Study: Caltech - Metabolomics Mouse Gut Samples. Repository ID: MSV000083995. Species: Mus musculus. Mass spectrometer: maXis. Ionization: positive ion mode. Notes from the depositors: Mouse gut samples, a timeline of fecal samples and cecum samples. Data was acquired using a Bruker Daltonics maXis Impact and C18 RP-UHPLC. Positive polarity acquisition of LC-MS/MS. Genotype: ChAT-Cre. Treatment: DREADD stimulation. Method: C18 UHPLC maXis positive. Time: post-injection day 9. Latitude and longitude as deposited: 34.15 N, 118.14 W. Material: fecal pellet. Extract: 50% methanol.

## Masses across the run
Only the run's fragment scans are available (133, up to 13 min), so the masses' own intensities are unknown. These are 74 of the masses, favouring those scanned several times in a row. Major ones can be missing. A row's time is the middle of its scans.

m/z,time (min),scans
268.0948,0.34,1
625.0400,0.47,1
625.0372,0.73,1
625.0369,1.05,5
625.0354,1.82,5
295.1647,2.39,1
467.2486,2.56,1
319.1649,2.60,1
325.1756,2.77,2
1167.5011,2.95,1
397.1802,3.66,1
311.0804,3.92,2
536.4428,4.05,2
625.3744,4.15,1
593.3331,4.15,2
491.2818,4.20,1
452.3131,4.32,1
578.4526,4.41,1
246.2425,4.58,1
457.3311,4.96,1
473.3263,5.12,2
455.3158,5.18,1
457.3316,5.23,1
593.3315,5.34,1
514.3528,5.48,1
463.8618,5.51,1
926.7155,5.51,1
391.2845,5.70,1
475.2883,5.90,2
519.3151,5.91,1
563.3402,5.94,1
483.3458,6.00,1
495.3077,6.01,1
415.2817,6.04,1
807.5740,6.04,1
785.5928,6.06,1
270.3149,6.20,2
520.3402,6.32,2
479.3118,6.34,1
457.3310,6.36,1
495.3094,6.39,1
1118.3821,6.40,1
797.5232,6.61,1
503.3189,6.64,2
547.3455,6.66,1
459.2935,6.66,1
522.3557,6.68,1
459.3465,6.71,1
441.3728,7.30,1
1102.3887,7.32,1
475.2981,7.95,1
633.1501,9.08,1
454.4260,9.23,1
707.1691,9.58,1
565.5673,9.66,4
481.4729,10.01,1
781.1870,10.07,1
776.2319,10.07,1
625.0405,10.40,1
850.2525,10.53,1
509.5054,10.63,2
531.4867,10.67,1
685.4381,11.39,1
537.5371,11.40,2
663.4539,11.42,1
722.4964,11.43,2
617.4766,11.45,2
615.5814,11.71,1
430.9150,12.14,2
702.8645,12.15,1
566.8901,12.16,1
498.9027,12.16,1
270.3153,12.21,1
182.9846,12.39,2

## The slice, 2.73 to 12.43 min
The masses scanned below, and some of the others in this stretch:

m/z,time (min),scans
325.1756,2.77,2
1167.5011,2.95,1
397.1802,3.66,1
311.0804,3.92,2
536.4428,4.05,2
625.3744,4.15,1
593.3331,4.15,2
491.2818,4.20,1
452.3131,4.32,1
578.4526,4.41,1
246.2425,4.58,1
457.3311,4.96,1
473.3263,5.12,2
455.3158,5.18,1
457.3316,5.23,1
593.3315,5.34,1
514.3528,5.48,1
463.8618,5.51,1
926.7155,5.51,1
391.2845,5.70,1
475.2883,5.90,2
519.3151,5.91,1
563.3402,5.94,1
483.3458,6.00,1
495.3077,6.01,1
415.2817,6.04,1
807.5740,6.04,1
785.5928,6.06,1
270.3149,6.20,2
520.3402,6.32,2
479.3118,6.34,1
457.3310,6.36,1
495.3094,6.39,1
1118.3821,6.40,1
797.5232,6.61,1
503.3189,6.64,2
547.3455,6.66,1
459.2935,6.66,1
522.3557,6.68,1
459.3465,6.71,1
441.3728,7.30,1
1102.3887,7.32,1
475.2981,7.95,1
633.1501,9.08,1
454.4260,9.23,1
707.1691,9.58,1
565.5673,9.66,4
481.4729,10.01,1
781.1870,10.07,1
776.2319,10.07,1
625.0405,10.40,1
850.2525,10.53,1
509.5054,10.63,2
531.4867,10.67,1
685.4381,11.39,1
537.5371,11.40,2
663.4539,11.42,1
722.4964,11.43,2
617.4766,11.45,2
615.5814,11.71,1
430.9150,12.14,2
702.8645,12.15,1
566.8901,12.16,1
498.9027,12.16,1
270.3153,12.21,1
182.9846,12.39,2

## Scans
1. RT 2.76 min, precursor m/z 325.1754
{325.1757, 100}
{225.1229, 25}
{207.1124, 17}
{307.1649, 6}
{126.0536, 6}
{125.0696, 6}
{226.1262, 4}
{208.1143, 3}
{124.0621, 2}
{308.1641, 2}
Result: Ion formula probably C16H25N2O5+. This spectrum alone may not be enough to confirm it.
Annotated peaks: m/z 125.0696 C6H9N2O+; m/z 126.0536 C6H8NO2+; m/z 207.1124 C11H15N2O2+; m/z 225.1229 C11H17N2O3+; m/z 307.1649 C16H23N2O4+ loss of H2O; m/z 325.1757 precursor

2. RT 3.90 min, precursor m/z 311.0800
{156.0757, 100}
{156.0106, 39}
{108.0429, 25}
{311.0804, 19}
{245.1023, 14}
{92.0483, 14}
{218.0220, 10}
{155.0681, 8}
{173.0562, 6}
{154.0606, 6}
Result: [M+H]+ of C12H14N4O4S, probably Sulfadimethoxine, COc1cc(NS(=O)(=O)c2ccc(N)cc2)nc(OC)n1. Class: Benzene and substituted derivatives.
Ranked candidates for C12H14N4O4S [M+H]+: Sulfadimethoxine, COc1cc(NS(=O)(=O)c2ccc(N)cc2)nc(OC)n1 0.79; sulphamoprine, COc1cc(OC)nc(NS(=O)(=O)c2ccc(N)cc2)n1 0.09; Sulfadoxine, COc1ncnc(NS(=O)(=O)c2ccc(N)cc2)c1OC 0.05; something else 0.07
Annotated peaks: m/z 92.0483 C6H6N+ from *c1ccc(N)cc1; m/z 108.0429 C6H6NO+; m/z 154.0606 C6H8N3O2+ from *Nc1cc(OC)nc(OC)n1; m/z 156.0106 C6H6NO2S+ from *S(=O)(=O)c1ccc(N)cc1; m/z 156.0757 C6H10N3O2+ from *Nc1cc(OC)nc(OC)n1; m/z 218.0220 C6H8N3O4S+ from *S(=O)(=O)Nc1cc(OC)nc(OC)n1; m/z 245.1023 C12H13N4O2+ loss of H2O2S; m/z 311.0804 precursor

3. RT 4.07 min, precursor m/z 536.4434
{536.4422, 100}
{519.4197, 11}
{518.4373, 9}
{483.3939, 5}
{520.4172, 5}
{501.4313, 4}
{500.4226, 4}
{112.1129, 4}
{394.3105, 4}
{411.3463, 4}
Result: Ion formula probably C31H58N3O4+.

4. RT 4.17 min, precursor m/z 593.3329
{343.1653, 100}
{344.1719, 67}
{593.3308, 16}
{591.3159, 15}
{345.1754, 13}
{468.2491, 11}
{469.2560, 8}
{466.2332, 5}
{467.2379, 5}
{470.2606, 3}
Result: C33H45N4O6+; most likely C33H44N4O6 as [M+H]+. No structure assigned. Class: Tetrapyrroles and derivatives.
Ranked candidates for C33H44N4O6 [M+H]+: CCC1=C(C)C(=O)NC1CC1=NC(=Cc2[nH]c(CC3NC(=O)C(CC)C3C)c(C)c2CCC(=O)O)C(CCC(=O)O)=C1C (in silico) 0.12; CCC=C(C)C(Cc1[nH]c(C=C2N=C(CC3NC(=O)C(C)=C3CC)C(C)=C2CCC(=O)O)c(CCC(=O)O)c1C)NC=O 0.04; something else 0.84
Annotated peaks: m/z 467.2379 C28H35O6+; m/z 469.2560 C28H37O6+; m/z 593.3308 precursor

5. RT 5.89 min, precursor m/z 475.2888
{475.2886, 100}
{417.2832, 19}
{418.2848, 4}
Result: C22H44NaO9+; most likely C22H44O9 as [M+Na]+. No structure assigned.
Ranked candidates for C22H44O9 [M+Na]+: CCCCCCCCOCCOCCOCCOCCOCCOCCOCC(=O)O 0.46; something else 0.54

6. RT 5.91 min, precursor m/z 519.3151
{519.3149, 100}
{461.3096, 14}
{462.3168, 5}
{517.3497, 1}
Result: C24H48NaO10+; most likely C24H48O10 as [M+Na]+. No structure assigned. Class: Carboxylic acids and derivatives.
Ranked candidates for C24H48O10 [M+Na]+: CCCCCCCCOCCOCCOCCOCCOCCOCCOCCOCC(=O)O 0.49; something else 0.51

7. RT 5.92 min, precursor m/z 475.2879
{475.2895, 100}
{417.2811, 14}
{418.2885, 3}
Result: C22H44NaO9+; most likely C22H44O9 as [M+Na]+. No structure assigned.
Ranked candidates for C22H44O9 [M+Na]+: CCCCCCCCOCCOCCOCCOCCOCCOCCOCC(=O)O 0.46; something else 0.54

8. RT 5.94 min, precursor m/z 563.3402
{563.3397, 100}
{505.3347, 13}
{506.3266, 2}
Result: [M+Na]+ of C26H52O11; best candidate, uncertain: CCCCCCCCOCCOCCOCCOCCOCCOCCOCCOCCOCC(=O)O. Class: Carboxylic acids and derivatives.
Ranked candidates for C26H52O11 [M+Na]+: CCCCCCCCOCCOCCOCCOCCOCCOCCOCCOCCOCC(=O)O 0.65; something else 0.35

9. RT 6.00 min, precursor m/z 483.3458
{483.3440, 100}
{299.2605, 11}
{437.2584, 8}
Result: Ion formula C29H48NaO4+; adduct and structure open. This ion alone may not settle the call.

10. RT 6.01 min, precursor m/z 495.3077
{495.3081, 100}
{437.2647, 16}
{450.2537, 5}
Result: Ion formula probably C29H44NaO5+. A better scan would help confirm this.
Ranked candidates for C29H44O5 [M+Na]+: C=C1C(=O)C23C4CC5C(C)(C)CCC(OC(=O)CCCCC)C5(C)C2CCC1C3OC(C)(C)O4 0.24; something else 0.76

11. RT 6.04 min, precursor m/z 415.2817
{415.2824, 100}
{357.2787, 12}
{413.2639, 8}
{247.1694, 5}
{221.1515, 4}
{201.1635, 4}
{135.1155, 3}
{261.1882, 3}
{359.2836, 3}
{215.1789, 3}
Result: [M+Na]+ of C24H40O4; probably Deoxycholic acid, CC(CCC(=O)O)C1CCC2C3CCC4CC(O)CCC4(C)C3CC(O)C12C or a near isomer. Class: Steroids and steroid derivatives.
Ranked candidates for C24H40O4 [M+Na]+: Deoxycholic acid, CC(CCC(=O)O)C1CCC2C3CCC4CC(O)CCC4(C)C3CC(O)C12C 0.44; Isodeoxycholic acid, CC(CCC(=O)O)C1CCC2C3C(O)CC4CCCCC4(C)C3CC(O)C12C 0.11; CC(CCC(=O)O)C1CCC2C3CCC4CC(O)CCC4(C)C3C(O)CC12C 0.10; 1beta,3alpha-Dihydroxy-5beta-cholan-24-oic Acid, CC(CCC(=O)O)C1CCC2C3CCC4CC(O)CC(O)C4(C)C3CCC12C 0.08; CC(CCC(=O)O)C1CC(O)C2C3CCC4CC(O)CCC4(C)C3CCC12C 0.04; something else 0.23
Annotated peaks: m/z 135.1155 C10H15+; m/z 201.1635 C15H21+; m/z 215.1789 C16H23+; m/z 247.1694 C16H23O2+; m/z 357.2787 C24H37O2+; m/z 415.2824 precursor

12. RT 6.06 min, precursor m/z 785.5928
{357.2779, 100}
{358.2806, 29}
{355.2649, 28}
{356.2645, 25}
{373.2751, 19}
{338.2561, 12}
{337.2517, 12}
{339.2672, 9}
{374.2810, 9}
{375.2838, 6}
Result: Comes out with scan 11, and the two masses fit one molecule, C24H40O4, as [M+Na]+ there and [2M+H]+ here. The ion is then C48H81O8+.

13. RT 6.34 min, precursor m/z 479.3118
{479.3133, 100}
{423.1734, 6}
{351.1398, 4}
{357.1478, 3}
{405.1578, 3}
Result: Ion formula C29H44NaO4+; adduct and structure open. This ion alone may not settle the call.

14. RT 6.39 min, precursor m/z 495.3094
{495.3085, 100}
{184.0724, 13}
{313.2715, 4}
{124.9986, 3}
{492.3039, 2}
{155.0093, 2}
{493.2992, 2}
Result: Formula candidates: C24H48O8P+ 0.09.

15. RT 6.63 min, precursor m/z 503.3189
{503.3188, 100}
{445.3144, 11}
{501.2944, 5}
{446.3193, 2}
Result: Ion formula probably C24H48NaO9+.
Ranked candidates for C24H48O9 [M+Na]+: CCCCCCCCCCOCCOCCOCCOCCOCCOCCOCC(=O)O 0.43; something else 0.57

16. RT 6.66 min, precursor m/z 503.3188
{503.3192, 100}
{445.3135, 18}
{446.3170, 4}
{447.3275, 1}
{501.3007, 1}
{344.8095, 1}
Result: Ion formula probably C24H48NaO9+.
Ranked candidates for C24H48O9 [M+Na]+: CCCCCCCCCCOCCOCCOCCOCCOCCOCCOCC(=O)O 0.43; something else 0.57

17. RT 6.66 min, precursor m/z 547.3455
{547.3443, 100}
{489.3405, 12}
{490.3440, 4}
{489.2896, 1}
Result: C26H52NaO10+; most likely C26H52O10 as [M+Na]+. No structure assigned. A better scan would help confirm this.
Ranked candidates for C26H52O10 [M+Na]+: CCCCCCCCCCOCCOCCOCCOCCOCCOCCOCCOCC(=O)O 0.37; something else 0.63

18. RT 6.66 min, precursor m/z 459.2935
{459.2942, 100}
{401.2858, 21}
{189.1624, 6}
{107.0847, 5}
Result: Ion formula probably C22H44NaO8+.
Annotated peaks: m/z 107.0847 C8H11+; m/z 189.1624 C14H21+; m/z 459.2942 precursor

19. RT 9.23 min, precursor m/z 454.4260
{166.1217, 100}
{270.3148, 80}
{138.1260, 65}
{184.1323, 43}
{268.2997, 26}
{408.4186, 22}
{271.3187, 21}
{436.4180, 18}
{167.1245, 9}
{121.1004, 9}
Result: [M+H]+ of C28H55NO3; a weak lead is 10-(octadecylamino)-10-oxodecanoic acid, CCCCCCCCCCCCCCCCCCNC(=O)CCCCCCCCC(=O)O or something close to it. Class: Fatty Acyls.
Annotated peaks: m/z 121.1004 C9H13+; m/z 138.1260 C9H16N+; m/z 166.1217 C10H16NO+; m/z 184.1323 C10H18NO2+; m/z 268.2997 C18H38N+; m/z 270.3148 C18H40N+; m/z 408.4186 C27H54NO+ loss of CH2O2

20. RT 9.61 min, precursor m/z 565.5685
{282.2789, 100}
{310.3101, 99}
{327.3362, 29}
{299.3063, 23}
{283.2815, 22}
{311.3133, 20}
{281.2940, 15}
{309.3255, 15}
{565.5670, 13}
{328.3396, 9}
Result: [M+H]+ of C36H72N2O2; probably N-[2-(hexadecanoylamino)ethyl]octadecanamide, CCCCCCCCCCCCCCCCCC(=O)NCCNC(=O)CCCCCCCCCCCCCCC or a near isomer. Class: Fatty Acyls.
Annotated peaks: m/z 281.2940 C18H37N2+; m/z 282.2789 C18H36NO+; m/z 299.3063 C18H39N2O+; m/z 309.3255 C20H41N2+; m/z 310.3101 C20H40NO+; m/z 327.3362 C20H43N2O+; m/z 565.5670 precursor

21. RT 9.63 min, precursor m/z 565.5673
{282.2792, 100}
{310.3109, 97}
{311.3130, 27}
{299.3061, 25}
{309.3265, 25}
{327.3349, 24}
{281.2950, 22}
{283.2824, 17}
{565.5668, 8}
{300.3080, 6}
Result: [M+H]+ of C36H72N2O2; probably N-[2-(hexadecanoylamino)ethyl]octadecanamide, CCCCCCCCCCCCCCCCCC(=O)NCCNC(=O)CCCCCCCCCCCCCCC or a near isomer. Class: Fatty Acyls.
Annotated peaks: m/z 281.2950 C18H37N2+; m/z 282.2792 C18H36NO+; m/z 299.3061 C18H39N2O+; m/z 309.3265 C20H41N2+; m/z 310.3109 C20H40NO+; m/z 327.3349 C20H43N2O+; m/z 565.5668 precursor

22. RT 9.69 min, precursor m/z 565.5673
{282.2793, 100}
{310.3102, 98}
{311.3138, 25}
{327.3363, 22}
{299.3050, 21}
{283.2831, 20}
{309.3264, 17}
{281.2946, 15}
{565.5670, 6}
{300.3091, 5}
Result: [M+H]+ of C36H72N2O2; probably N-[2-(hexadecanoylamino)ethyl]octadecanamide, CCCCCCCCCCCCCCCCCC(=O)NCCNC(=O)CCCCCCCCCCCCCCC or a near isomer. Class: Fatty Acyls.
Annotated peaks: m/z 281.2946 C18H37N2+; m/z 282.2793 C18H36NO+; m/z 299.3050 C18H39N2O+; m/z 309.3264 C20H41N2+; m/z 310.3102 C20H40NO+; m/z 327.3363 C20H43N2O+; m/z 565.5670 precursor

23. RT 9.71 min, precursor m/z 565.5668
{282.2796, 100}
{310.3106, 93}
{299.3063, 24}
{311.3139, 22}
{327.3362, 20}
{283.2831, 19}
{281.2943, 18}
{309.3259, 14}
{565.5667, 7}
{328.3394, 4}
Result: [M+H]+ of C36H72N2O2; probably N-[2-(hexadecanoylamino)ethyl]octadecanamide, CCCCCCCCCCCCCCCCCC(=O)NCCNC(=O)CCCCCCCCCCCCCCC or a near isomer. Class: Fatty Acyls.
Annotated peaks: m/z 281.2943 C18H37N2+; m/z 282.2796 C18H36NO+; m/z 299.3063 C18H39N2O+; m/z 309.3259 C20H41N2+; m/z 310.3106 C20H40NO+; m/z 327.3362 C20H43N2O+; m/z 565.5667 precursor

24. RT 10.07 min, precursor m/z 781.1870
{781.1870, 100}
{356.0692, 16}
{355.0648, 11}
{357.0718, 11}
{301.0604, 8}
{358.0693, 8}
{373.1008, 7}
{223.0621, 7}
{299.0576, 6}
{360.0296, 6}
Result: Likely siloxane background ion. A better scan would help confirm this.

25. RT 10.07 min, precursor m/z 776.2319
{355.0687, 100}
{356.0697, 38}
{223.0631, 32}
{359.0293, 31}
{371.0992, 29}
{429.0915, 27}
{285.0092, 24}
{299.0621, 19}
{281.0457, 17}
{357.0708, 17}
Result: Likely siloxane background ion.

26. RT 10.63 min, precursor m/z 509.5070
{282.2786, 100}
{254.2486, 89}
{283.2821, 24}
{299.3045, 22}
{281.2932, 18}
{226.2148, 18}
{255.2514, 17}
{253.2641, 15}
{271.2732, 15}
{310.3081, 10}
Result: [M+H]+ of C32H64N2O2; a weak lead is N-[2-(tetradecanoylamino)ethyl]hexadecanamide, CCCCCCCCCCCCCCCC(=O)NCCNC(=O)CCCCCCCCCCCCC or something close to it. Class: Fatty Acyls.
Annotated peaks: m/z 226.2148 C14H28NO+; m/z 253.2641 C16H33N2+; m/z 254.2486 C16H32NO+; m/z 271.2732 C16H35N2O+; m/z 281.2932 C18H37N2+; m/z 282.2786 C18H36NO+; m/z 299.3045 C18H39N2O+; m/z 310.3081 C20H40NO+

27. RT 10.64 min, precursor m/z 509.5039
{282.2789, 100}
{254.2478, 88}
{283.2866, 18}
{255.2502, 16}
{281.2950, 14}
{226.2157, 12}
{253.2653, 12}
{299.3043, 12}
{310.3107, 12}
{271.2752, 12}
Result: [M+H]+ of C32H64N2O2; a weak lead is N-[2-(tetradecanoylamino)ethyl]hexadecanamide, CCCCCCCCCCCCCCCC(=O)NCCNC(=O)CCCCCCCCCCCCC or something close to it. Class: Fatty Acyls.
Annotated peaks: m/z 226.2157 C14H28NO+; m/z 254.2478 C16H32NO+; m/z 281.2950 C18H37N2+; m/z 282.2789 C18H36NO+; m/z 299.3043 C18H39N2O+; m/z 310.3107 C20H40NO+

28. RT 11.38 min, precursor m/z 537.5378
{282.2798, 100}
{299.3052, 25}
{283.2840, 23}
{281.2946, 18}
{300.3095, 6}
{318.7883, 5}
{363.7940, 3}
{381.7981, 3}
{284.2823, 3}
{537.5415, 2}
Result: [M+H]+ of C34H68N2O2; a weak lead is N-[2-(hexadecanoylamino)ethyl]hexadecanamide, CCCCCCCCCCCCCCCC(=O)NCCNC(=O)CCCCCCCCCCCCCCC or something close to it. Class: Fatty Acyls.
Annotated peaks: m/z 281.2946 C18H37N2+; m/z 282.2798 C18H36NO+; m/z 299.3052 C18H39N2O+

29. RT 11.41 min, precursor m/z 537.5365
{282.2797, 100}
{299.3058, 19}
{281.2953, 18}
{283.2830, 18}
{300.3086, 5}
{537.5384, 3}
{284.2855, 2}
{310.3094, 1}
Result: [M+H]+ of C34H68N2O2; a weak lead is N-[2-(hexadecanoylamino)ethyl]hexadecanamide, CCCCCCCCCCCCCCCC(=O)NCCNC(=O)CCCCCCCCCCCCCCC or something close to it. Class: Fatty Acyls.
Annotated peaks: m/z 281.2953 C18H37N2+; m/z 282.2797 C18H36NO+; m/z 299.3058 C18H39N2O+; m/z 537.5384 precursor

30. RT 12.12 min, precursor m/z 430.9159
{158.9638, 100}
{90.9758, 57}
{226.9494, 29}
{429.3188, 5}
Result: Likely salt cluster ion.

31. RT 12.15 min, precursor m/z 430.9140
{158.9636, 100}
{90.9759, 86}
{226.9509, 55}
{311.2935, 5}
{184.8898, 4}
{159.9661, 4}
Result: Likely salt cluster ion.

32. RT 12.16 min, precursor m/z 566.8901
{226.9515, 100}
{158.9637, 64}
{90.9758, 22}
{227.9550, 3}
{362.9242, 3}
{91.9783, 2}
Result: Likely salt cluster ion.

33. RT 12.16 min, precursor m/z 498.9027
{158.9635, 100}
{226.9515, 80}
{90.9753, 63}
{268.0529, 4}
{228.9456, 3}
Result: Likely salt cluster ion.

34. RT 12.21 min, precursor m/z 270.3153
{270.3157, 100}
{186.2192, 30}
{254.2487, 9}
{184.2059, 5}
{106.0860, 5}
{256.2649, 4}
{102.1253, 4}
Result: Ion formula C18H40N+; adduct and structure open. A better scan would help confirm this.

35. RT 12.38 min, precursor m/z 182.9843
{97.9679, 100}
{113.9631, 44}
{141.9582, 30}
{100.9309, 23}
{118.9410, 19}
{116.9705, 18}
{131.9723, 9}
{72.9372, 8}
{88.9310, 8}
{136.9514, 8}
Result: Likely inorganic or metal-containing ion.

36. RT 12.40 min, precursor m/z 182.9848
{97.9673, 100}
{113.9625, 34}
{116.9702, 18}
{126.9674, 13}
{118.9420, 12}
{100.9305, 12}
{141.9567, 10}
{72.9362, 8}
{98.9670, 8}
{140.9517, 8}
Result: Likely inorganic or metal-containing ion.

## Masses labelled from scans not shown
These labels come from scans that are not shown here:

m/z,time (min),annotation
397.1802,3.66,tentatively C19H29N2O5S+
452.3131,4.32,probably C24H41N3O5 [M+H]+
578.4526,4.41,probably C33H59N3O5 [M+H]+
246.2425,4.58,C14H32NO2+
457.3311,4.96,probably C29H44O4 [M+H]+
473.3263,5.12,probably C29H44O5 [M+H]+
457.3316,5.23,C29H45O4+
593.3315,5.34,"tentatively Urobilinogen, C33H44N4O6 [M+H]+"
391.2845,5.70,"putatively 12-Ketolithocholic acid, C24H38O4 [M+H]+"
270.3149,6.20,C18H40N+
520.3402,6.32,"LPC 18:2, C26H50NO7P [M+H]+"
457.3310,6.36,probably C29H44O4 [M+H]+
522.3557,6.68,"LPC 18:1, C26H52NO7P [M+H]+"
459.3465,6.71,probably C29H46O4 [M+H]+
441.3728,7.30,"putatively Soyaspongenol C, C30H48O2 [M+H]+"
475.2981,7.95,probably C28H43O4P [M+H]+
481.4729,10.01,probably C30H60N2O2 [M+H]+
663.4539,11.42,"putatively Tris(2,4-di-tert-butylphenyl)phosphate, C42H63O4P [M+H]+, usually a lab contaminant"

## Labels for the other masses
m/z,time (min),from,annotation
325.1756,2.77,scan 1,tentatively C16H25N2O5+
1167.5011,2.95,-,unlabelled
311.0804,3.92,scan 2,"likely Sulfadimethoxine, C12H14N4O4S [M+H]+, often an added standard"
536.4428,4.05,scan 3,tentatively C31H58N3O4+
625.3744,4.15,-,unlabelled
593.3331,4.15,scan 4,probably C33H44N4O6 [M+H]+
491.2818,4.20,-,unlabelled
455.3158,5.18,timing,probably [M+H-H2O]+ of the molecule that gives 473.3263 (C29H44O5)
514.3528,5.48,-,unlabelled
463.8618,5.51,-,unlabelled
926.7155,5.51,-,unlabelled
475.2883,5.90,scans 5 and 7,probably C22H44O9 [M+Na]+
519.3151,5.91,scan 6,probably C24H48O10 [M+Na]+
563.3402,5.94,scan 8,"tentatively CCCCCCCCOCCOCCOCCOCCOCCOCCOCCOCCOCC(=O)O, C26H52O11 [M+Na]+, usually a lab contaminant"
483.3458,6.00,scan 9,probably C29H48NaO4+
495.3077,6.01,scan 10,tentatively C29H44NaO5+
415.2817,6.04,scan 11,"likely Deoxycholic acid or an isomer, C24H40O4 [M+Na]+"
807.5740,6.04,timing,probably [2M+Na]+ of the molecule that gives 415.2817 (likely Deoxycholic acid or an isomer)
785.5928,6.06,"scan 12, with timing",probably [2M+H]+ of the molecule that gives 415.2817 (likely Deoxycholic acid or an isomer)
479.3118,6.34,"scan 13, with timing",probably [M+Na]+ of the molecule that gives 457.3310 (C29H44O4)
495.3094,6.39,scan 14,unlabelled
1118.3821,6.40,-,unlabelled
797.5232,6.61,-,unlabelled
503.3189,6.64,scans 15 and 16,tentatively C24H48NaO9+
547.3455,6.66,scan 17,probably C26H52O10 [M+Na]+
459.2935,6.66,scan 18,tentatively C22H44NaO8+
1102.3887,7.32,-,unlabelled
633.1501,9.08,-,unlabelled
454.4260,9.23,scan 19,"tentatively 10-(octadecylamino)-10-oxodecanoic acid or an isomer, C28H55NO3 [M+H]+, usually a lab contaminant"
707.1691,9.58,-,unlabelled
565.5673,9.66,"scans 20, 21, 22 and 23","likely N-[2-(hexadecanoylamino)ethyl]octadecanamide or an isomer, C36H72N2O2 [M+H]+, usually a lab contaminant"
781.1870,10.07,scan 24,probably a siloxane background ion
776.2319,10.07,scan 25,probably a siloxane background ion
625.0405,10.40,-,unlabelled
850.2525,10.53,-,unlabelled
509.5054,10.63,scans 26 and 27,"tentatively N-[2-(tetradecanoylamino)ethyl]hexadecanamide or an isomer, C32H64N2O2 [M+H]+, usually a lab contaminant"
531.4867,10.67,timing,"probably [M+Na]+ of the molecule that gives 509.5054 (C32H64N2O2), usually a lab contaminant"
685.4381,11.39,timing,"probably [M+Na]+ of the molecule that gives 663.4539 (putatively Tris(2,4-di-tert-butylphenyl)phosphate), usually a lab contaminant"
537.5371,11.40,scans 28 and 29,"tentatively N-[2-(hexadecanoylamino)ethyl]hexadecanamide or an isomer, C34H68N2O2 [M+H]+, usually a lab contaminant"
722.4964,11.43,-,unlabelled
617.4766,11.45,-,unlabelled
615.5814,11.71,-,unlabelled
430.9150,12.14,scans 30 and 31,probably a salt cluster ion
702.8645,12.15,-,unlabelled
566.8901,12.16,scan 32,probably a salt cluster ion
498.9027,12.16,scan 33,probably a salt cluster ion
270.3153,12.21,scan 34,probably C18H40N+
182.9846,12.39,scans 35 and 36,probably an inorganic or metal-containing ion

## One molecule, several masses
- At 5.12 min, 2 masses probably come from one molecule, C29H44O5: 473.3263 [M+H]+ and 455.3158 [M+H-H2O]+.
- At 6.04 min, 3 masses probably come from one molecule, likely Deoxycholic acid or an isomer (C24H40O4): 415.2817 [M+Na]+, 785.5928 [2M+H]+ and 807.5740 [2M+Na]+.
- At 6.36 min, 2 masses probably come from one molecule, C29H44O4: 457.3310 [M+H]+ and 479.3118 [M+Na]+.
- At 10.63 min, 2 masses probably come from one molecule, tentatively N-[2-(tetradecanoylamino)ethyl]hexadecanamide or an isomer (C32H64N2O2), usually a lab contaminant: 509.5054 [M+H]+ and 531.4867 [M+Na]+.
- At 11.42 min, 2 masses probably come from one molecule, putatively Tris(2,4-di-tert-butylphenyl)phosphate (C42H63O4P), usually a lab contaminant: 663.4539 [M+H]+ and 685.4381 [M+Na]+.